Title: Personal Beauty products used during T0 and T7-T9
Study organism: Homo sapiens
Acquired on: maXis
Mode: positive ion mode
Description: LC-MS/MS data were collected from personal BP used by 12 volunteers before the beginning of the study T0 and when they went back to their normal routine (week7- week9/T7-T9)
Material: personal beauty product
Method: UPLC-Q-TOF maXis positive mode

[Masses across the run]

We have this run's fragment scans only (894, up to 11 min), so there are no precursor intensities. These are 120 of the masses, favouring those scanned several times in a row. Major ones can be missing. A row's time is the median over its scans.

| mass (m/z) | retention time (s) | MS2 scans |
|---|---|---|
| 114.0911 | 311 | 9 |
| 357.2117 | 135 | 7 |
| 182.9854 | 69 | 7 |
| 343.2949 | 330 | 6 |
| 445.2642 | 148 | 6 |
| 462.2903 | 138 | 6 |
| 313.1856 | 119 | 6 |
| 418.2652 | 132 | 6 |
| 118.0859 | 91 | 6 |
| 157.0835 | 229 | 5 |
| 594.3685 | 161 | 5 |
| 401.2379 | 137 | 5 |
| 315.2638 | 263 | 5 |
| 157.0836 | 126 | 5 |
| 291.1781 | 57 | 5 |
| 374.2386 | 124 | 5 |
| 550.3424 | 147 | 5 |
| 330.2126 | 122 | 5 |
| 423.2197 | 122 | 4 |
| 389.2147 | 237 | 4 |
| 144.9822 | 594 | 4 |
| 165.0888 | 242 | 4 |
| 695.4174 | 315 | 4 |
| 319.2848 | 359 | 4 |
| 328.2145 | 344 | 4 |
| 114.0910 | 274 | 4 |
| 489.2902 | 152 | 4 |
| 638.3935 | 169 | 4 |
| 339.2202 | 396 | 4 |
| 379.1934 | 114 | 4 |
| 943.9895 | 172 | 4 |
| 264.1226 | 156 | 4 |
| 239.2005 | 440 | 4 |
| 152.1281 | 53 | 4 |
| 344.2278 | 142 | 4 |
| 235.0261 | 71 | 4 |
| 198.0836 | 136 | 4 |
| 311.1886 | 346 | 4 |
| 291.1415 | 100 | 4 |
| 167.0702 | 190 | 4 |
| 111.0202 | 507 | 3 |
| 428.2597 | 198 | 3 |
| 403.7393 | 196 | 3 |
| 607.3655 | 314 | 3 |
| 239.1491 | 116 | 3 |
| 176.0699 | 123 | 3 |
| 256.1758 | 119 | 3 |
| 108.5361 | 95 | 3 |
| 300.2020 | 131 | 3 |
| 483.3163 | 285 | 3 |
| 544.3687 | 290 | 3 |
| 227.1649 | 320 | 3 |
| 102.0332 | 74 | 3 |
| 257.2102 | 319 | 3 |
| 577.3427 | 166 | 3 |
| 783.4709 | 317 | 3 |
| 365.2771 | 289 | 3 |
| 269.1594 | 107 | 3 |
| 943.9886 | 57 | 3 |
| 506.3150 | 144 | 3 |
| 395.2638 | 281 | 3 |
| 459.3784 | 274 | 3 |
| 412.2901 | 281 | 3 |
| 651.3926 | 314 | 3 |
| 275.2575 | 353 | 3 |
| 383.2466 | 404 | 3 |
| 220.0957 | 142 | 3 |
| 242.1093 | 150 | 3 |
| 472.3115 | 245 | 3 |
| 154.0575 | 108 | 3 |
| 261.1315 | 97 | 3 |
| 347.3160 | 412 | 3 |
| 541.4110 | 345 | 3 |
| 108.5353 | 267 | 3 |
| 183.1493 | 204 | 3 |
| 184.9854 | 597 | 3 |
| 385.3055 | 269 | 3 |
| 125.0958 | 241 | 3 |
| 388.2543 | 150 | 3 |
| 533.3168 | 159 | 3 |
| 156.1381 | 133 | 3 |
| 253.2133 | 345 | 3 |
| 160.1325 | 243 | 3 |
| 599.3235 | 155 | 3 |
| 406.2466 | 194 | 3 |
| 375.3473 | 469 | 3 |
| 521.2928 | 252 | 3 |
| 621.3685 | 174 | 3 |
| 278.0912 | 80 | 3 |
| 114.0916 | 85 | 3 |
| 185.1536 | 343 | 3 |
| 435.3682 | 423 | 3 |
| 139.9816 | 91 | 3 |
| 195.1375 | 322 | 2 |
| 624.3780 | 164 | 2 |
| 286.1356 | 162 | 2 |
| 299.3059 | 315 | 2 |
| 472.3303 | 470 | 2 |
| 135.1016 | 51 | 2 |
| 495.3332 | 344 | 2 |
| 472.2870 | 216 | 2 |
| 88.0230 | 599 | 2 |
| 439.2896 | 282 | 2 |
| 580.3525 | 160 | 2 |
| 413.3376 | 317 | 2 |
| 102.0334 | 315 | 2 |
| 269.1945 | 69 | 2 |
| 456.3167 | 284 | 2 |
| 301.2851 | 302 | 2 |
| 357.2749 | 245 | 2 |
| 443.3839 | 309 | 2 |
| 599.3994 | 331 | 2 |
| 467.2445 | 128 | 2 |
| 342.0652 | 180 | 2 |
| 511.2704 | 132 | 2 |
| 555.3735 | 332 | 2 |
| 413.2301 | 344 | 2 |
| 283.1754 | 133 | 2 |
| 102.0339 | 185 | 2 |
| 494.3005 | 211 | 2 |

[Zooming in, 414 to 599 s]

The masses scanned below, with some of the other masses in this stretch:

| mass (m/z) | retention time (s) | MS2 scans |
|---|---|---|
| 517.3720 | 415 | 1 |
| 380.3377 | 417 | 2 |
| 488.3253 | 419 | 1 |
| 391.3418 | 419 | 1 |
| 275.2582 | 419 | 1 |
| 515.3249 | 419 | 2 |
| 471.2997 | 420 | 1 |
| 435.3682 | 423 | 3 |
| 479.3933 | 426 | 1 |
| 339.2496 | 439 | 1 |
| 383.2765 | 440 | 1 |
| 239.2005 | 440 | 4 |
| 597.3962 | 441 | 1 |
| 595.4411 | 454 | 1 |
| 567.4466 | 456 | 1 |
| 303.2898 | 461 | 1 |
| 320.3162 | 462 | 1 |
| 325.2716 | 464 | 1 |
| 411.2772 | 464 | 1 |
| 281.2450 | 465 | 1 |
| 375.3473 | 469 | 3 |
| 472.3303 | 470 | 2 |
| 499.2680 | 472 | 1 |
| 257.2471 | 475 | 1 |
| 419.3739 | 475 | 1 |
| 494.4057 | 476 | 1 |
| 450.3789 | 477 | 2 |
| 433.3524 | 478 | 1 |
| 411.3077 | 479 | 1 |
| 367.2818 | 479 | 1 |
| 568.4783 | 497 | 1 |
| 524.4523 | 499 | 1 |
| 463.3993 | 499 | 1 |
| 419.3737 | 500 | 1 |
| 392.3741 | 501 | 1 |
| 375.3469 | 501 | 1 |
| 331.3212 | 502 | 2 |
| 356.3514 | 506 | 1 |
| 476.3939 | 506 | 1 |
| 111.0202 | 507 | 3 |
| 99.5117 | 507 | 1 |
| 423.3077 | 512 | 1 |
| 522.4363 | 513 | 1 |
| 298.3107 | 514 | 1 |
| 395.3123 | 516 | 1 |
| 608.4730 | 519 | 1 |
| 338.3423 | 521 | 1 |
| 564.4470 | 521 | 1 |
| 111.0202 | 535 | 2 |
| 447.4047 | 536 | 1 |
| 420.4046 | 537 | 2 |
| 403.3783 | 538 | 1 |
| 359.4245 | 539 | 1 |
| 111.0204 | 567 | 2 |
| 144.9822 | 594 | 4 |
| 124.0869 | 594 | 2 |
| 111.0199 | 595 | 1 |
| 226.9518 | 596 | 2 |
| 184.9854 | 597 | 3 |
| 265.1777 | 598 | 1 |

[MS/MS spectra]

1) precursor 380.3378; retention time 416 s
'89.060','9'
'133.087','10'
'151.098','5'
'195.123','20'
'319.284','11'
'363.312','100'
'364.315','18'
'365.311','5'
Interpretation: 3,6,9,12-Tetraoxatetracosan-1-ol, CCCCCCCCCCCCOCCOCCOCCOCCO or a close isomer (C20H42O5, [M+NH4]+). Estimated probability 0.96. Likely class: Organooxygen compounds.
Ranked candidates for C20H42O5 [M+NH4]+: 3,6,9,12-Tetraoxatetracosan-1-ol, CCCCCCCCCCCCOCCOCCOCCOCCO, p=0.43; something else, p=0.57

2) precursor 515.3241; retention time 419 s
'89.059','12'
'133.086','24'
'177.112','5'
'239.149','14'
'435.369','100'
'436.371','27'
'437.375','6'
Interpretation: [M+H]+ of C24H50O9S; a weak lead is CCCCCCCCCCCCCCOCCOCCOCCOCCOCCOS(=O)(=O)O or something close to it. Estimated probability 0.61. Likely class: Organic sulfuric acids and derivatives.

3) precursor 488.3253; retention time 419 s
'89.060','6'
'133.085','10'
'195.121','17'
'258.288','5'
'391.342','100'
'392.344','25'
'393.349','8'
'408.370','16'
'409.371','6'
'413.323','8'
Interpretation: [M+NH4]+ of C22H46O8S; a weak lead is CCCCCCCCCCCCCCOCCOCCOCCOCCOS(=O)(=O)O or something close to it. Estimated probability 0.59. Likely class: Organic sulfuric acids and derivatives.

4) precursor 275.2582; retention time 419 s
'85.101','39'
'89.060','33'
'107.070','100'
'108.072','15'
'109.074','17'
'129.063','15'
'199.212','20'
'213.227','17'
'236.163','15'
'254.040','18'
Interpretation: Likely 2-(2-dodecoxyethoxy)ethanol, CCCCCCCCCCCCOCCOCCO or a close isomer (C16H34O3, [M+H]+). Estimated probability 0.71. Likely class: Organooxygen compounds. This scan alone may not settle the call.

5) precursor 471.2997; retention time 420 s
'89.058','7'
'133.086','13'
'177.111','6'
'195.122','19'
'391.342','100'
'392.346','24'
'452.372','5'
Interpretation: Comes out with scan 3, and the two masses fit one molecule, C22H46O8S, as [M+NH4]+ there and [M+H]+ here. Peaks explained: 391.342 C22H47O5+, 195.122 C8H19O5+, 133.086 C6H13O3+. [M+H]+ of C22H46O8S; a weak lead is CCCCCCCCCCCCCCOCCOCCOCCOCCOS(=O)(=O)O or something close to it. Estimated probability 0.69. Likely class: Organic sulfuric acids and derivatives.

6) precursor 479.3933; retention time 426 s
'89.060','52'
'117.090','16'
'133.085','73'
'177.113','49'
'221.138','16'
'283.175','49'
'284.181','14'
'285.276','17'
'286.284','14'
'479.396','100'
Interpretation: Fragment formulas: 283.175 C12H27O7+, 117.090 C6H13O2+. Likely formula C26H54O7 ([M+H]+, ion C26H55O7+). Estimated probability 0.92. Likely class: Organooxygen compounds.
Ranked candidates for C26H54O7 [M+H]+: 3,6,9,12,15,18-Hexaoxadotriacontan-1-ol, CCCCCCCCCCCCCCOCCOCCOCCOCCOCCOCCO, p=0.38; something else, p=0.62

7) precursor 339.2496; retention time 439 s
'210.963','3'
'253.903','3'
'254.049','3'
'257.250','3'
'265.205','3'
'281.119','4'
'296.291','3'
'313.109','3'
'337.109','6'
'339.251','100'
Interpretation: Best ion formula, uncertain: C18H36NaO4+. This ion alone may not settle the call.

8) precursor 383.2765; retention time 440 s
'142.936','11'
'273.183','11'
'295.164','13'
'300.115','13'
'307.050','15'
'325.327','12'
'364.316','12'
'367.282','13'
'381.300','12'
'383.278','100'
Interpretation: Best ion formula, uncertain: C20H40NaO5+. This ion alone may not settle the call.

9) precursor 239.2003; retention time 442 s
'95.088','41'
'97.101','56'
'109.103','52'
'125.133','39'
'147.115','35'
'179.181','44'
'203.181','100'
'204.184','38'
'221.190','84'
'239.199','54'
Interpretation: The ion is C15H27O2+. Much of the strong signal is not assigned to this ion.

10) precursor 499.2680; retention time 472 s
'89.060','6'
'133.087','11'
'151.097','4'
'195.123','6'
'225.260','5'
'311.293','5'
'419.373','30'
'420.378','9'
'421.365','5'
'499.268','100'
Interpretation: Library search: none. Formula: undetermined. Small ions: 89.060 C4H9O2+.

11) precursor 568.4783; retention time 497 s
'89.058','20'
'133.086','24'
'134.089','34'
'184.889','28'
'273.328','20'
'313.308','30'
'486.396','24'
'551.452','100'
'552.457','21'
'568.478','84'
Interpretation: The ion is C30H66NO8+. This scan alone may not settle the call. Much of the strong signal is not assigned to this ion.

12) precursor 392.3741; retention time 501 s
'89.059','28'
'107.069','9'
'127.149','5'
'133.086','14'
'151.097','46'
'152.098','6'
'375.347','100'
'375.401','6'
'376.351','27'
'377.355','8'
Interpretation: Likely formula C22H46O4 ([M+NH4]+, ion C22H50NO4+). Estimated probability 0.93.
Ranked candidates for C22H46O4 [M+NH4]+: 2-[2-(2-hexadecoxyethoxy)ethoxy]ethanol, CCCCCCCCCCCCCCCCOCCOCCOCCO, p=0.29; 2-[2-[2-(2-hexyldecoxy)ethoxy]ethoxy]ethanol, CCCCCCCCC(CCCCCC)COCCOCCOCCO, p=0.12; something else, p=0.59

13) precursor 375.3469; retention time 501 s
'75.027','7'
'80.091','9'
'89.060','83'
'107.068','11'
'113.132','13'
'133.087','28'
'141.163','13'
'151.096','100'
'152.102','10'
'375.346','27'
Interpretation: Comes out with scan 12, and together they fit one molecule, C22H46O4, as [M+NH4]+ there and [M+H]+ here. Assigned ions: 151.096 C6H15O4+, 141.163 C10H21+, 113.132 C8H17+. [M+H]+ of C22H46O4; a weak lead is 2-[2-(2-hexadecoxyethoxy)ethoxy]ethanol, CCCCCCCCCCCCCCCCOCCOCCOCCO or something close to it. Estimated probability 0.63. Likely class: Organooxygen compounds.

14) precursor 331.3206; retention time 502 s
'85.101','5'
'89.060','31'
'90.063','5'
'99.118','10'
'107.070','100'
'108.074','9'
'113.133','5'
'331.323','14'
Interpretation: Fragments: 113.133 C8H17+, 107.070 C4H11O3+, 85.101 C6H13+. Likely formula C20H42O3 ([M+H]+, ion C20H43O3+). Estimated probability 0.95.
Ranked candidates for C20H42O3 [M+H]+: 2-(2-hexadecoxyethoxy)ethanol, CCCCCCCCCCCCCCCCOCCOCCO, p=0.21; something else, p=0.79

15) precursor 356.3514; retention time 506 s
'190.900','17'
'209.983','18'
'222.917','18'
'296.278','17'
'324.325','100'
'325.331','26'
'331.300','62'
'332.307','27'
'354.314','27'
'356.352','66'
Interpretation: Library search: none. Formula: undetermined. Neutral losses: CH4O to 324.325.

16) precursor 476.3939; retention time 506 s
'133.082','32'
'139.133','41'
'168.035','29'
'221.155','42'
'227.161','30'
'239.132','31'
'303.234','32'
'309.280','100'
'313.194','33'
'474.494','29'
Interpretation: Best ion formula, uncertain: C26H54NO6+. Much of the strong signal is not assigned to this ion.

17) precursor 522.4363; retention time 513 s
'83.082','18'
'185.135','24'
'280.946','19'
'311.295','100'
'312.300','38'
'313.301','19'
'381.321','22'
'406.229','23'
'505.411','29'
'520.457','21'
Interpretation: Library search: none. Formula: undetermined. Neutral losses: NH3 to 505.411.

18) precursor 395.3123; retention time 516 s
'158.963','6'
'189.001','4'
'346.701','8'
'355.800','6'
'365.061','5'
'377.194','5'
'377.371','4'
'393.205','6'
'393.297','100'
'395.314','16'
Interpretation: Best ion formula, uncertain: C22H44NaO4+. This ion alone may not settle the call.

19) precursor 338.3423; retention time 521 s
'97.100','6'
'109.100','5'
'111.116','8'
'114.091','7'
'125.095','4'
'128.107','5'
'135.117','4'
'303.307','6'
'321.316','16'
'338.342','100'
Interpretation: [M+H]+ of FA 22:1 amide, C22H43NO. Estimated probability 0.93.

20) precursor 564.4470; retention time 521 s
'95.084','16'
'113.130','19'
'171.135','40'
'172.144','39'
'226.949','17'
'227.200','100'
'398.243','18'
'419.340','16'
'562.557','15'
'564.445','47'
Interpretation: Best ion formula, uncertain: C30H62NO8+.

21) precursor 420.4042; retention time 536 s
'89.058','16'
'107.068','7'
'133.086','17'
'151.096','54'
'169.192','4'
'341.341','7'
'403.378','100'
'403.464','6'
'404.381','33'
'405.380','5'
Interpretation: Likely formula C24H50O4 ([M+NH4]+, ion C24H54NO4+). Estimated probability 0.96.
Ranked candidates for C24H50O4 [M+NH4]+: 2-[2-(2-octadecoxyethoxy)ethoxy]ethanol, CCCCCCCCCCCCCCCCCCOCCOCCOCCO, p=0.50; CC(C)CCCCCCCCCCCCCCCOCCOCCOCCO (in silico), p=0.03; something else, p=0.47

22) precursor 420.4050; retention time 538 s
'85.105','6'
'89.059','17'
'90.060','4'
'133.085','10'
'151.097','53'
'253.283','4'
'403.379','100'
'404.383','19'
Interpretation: Peaks explained: 403.379 C24H51O4+, 151.097 C6H15O4+. Likely formula C24H50O4 ([M+NH4]+, ion C24H54NO4+). Estimated probability 0.96.
Ranked candidates for C24H50O4 [M+NH4]+: 2-[2-(2-octadecoxyethoxy)ethoxy]ethanol, CCCCCCCCCCCCCCCCCCOCCOCCOCCO, p=0.50; CC(C)CCCCCCCCCCCCCCCOCCOCCOCCO (in silico), p=0.03; something else, p=0.47

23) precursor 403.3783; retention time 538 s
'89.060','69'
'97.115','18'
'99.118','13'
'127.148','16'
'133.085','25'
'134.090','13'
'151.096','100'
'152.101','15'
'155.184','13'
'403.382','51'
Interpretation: Comes out with scan 21, and together they fit one molecule, C24H50O4, as [M+NH4]+ there and [M+H]+ here. Going by this scan only: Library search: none. Formula: undetermined. Small ions: 127.148 C9H19+, 99.118 C7H15+, 89.060 C4H9O2+.

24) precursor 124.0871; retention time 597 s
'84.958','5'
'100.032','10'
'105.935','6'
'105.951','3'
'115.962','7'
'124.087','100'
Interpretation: The ion is C6H10N3+. This scan alone may not settle the call.

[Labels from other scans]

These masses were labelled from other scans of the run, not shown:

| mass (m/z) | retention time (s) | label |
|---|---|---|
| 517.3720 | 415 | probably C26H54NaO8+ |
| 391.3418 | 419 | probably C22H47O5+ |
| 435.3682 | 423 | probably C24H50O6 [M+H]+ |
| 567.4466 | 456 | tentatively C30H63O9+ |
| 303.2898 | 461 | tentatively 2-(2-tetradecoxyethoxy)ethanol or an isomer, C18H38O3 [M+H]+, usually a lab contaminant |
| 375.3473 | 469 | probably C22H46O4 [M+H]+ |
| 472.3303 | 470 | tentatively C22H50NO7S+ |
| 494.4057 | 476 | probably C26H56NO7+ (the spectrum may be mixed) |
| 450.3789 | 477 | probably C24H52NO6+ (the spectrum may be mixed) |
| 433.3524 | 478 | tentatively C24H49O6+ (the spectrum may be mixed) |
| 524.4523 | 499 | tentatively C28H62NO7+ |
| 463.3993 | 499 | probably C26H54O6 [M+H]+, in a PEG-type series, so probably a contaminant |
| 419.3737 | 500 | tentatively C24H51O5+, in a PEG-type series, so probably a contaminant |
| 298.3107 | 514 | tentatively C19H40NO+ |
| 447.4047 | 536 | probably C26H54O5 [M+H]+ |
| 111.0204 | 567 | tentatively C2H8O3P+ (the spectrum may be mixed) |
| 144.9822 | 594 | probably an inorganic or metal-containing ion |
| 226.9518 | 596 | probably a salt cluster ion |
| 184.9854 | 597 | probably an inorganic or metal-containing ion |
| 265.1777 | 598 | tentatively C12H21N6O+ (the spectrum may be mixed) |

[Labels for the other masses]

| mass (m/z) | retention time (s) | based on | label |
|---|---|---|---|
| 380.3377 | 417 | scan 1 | 3,6,9,12-Tetraoxatetracosan-1-ol or an isomer, C20H42O5 [M+NH4]+, usually a lab contaminant |
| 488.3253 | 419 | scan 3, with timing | probably [M+NH4]+ of the molecule that gives 471.2997 (tentatively CCCCCCCCCCCCCCOCCOCCOCCOCCOS(=O)(=O)O or an isomer), usually a lab contaminant |
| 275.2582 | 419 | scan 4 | likely 2-(2-dodecoxyethoxy)ethanol or an isomer, C16H34O3 [M+H]+, usually a lab contaminant |
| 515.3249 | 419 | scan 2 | tentatively CCCCCCCCCCCCCCOCCOCCOCCOCCOCCOS(=O)(=O)O or an isomer, C24H50O9S [M+H]+, usually a lab contaminant |
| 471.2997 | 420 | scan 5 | tentatively CCCCCCCCCCCCCCOCCOCCOCCOCCOS(=O)(=O)O or an isomer, C22H46O8S [M+H]+, usually a lab contaminant |
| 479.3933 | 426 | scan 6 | probably C26H54O7 [M+H]+ |
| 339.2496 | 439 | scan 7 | tentatively C18H36NaO4+ |
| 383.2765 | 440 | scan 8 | tentatively C20H40NaO5+ |
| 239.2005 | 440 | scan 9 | probably C15H27O2+ (the spectrum may be mixed) |
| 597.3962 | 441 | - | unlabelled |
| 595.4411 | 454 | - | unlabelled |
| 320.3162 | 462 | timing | probably [M+NH4]+ of the molecule that gives 303.2898 (tentatively 2-(2-tetradecoxyethoxy)ethanol or an isomer), usually a lab contaminant |
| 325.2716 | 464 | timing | probably [M+Na]+ of the molecule that gives 303.2898 (tentatively 2-(2-tetradecoxyethoxy)ethanol or an isomer), usually a lab contaminant |
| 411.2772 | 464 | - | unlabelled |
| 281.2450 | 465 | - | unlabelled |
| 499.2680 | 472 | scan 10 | unlabelled |
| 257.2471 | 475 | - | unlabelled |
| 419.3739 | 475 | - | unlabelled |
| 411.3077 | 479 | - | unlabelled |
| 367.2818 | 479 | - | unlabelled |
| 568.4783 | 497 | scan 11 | probably C30H66NO8+ (the spectrum may be mixed) |
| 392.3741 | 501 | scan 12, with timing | probably [M+NH4]+ of the molecule that gives 375.3469 (tentatively 2-[2-(2-hexadecoxyethoxy)ethoxy]ethanol or an isomer), usually a lab contaminant |
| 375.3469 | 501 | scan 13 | tentatively 2-[2-(2-hexadecoxyethoxy)ethoxy]ethanol or an isomer, C22H46O4 [M+H]+, usually a lab contaminant |
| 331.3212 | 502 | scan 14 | probably C20H42O3 [M+H]+, in a PEG-type series, so probably a contaminant |
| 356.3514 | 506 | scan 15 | unlabelled |
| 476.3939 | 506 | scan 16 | tentatively C26H54NO6+ (the spectrum may be mixed) |
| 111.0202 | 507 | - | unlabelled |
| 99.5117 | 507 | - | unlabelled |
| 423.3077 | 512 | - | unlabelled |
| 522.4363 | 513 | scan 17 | unlabelled |
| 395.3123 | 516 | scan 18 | tentatively C22H44NaO4+ |
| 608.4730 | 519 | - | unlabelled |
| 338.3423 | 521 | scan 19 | FA 22:1 amide, C22H43NO [M+H]+, usually a lab contaminant |
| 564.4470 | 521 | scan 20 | tentatively C30H62NO8+ |
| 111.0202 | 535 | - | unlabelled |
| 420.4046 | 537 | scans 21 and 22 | probably C24H50O4 [M+NH4]+ |
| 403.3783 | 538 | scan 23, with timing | probably [M+H]+ of the molecule that gives 420.4046 (C24H50O4) |
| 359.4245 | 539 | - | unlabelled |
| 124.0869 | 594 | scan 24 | probably C6H10N3+ |
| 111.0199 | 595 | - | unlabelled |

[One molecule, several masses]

- At 420 s, 2 masses probably come from one molecule, tentatively CCCCCCCCCCCCCCOCCOCCOCCOCCOS(=O)(=O)O or an isomer (C22H46O8S), usually a lab contaminant: 471.2997 [M+H]+ and 488.3253 [M+NH4]+.
- At 461 s, 3 masses probably come from one molecule, tentatively 2-(2-tetradecoxyethoxy)ethanol or an isomer (C18H38O3), usually a lab contaminant: 303.2898 [M+H]+, 325.2716 [M+Na]+ and 320.3162 [M+NH4]+.
- At 501 s, 2 masses probably come from one molecule, tentatively 2-[2-(2-hexadecoxyethoxy)ethoxy]ethanol or an isomer (C22H46O4), usually a lab contaminant: 375.3469 [M+H]+ and 392.3741 [M+NH4]+.
- At 537 s, 2 masses probably come from one molecule, C24H50O4: 420.4046 [M+NH4]+ and 403.3783 [M+H]+.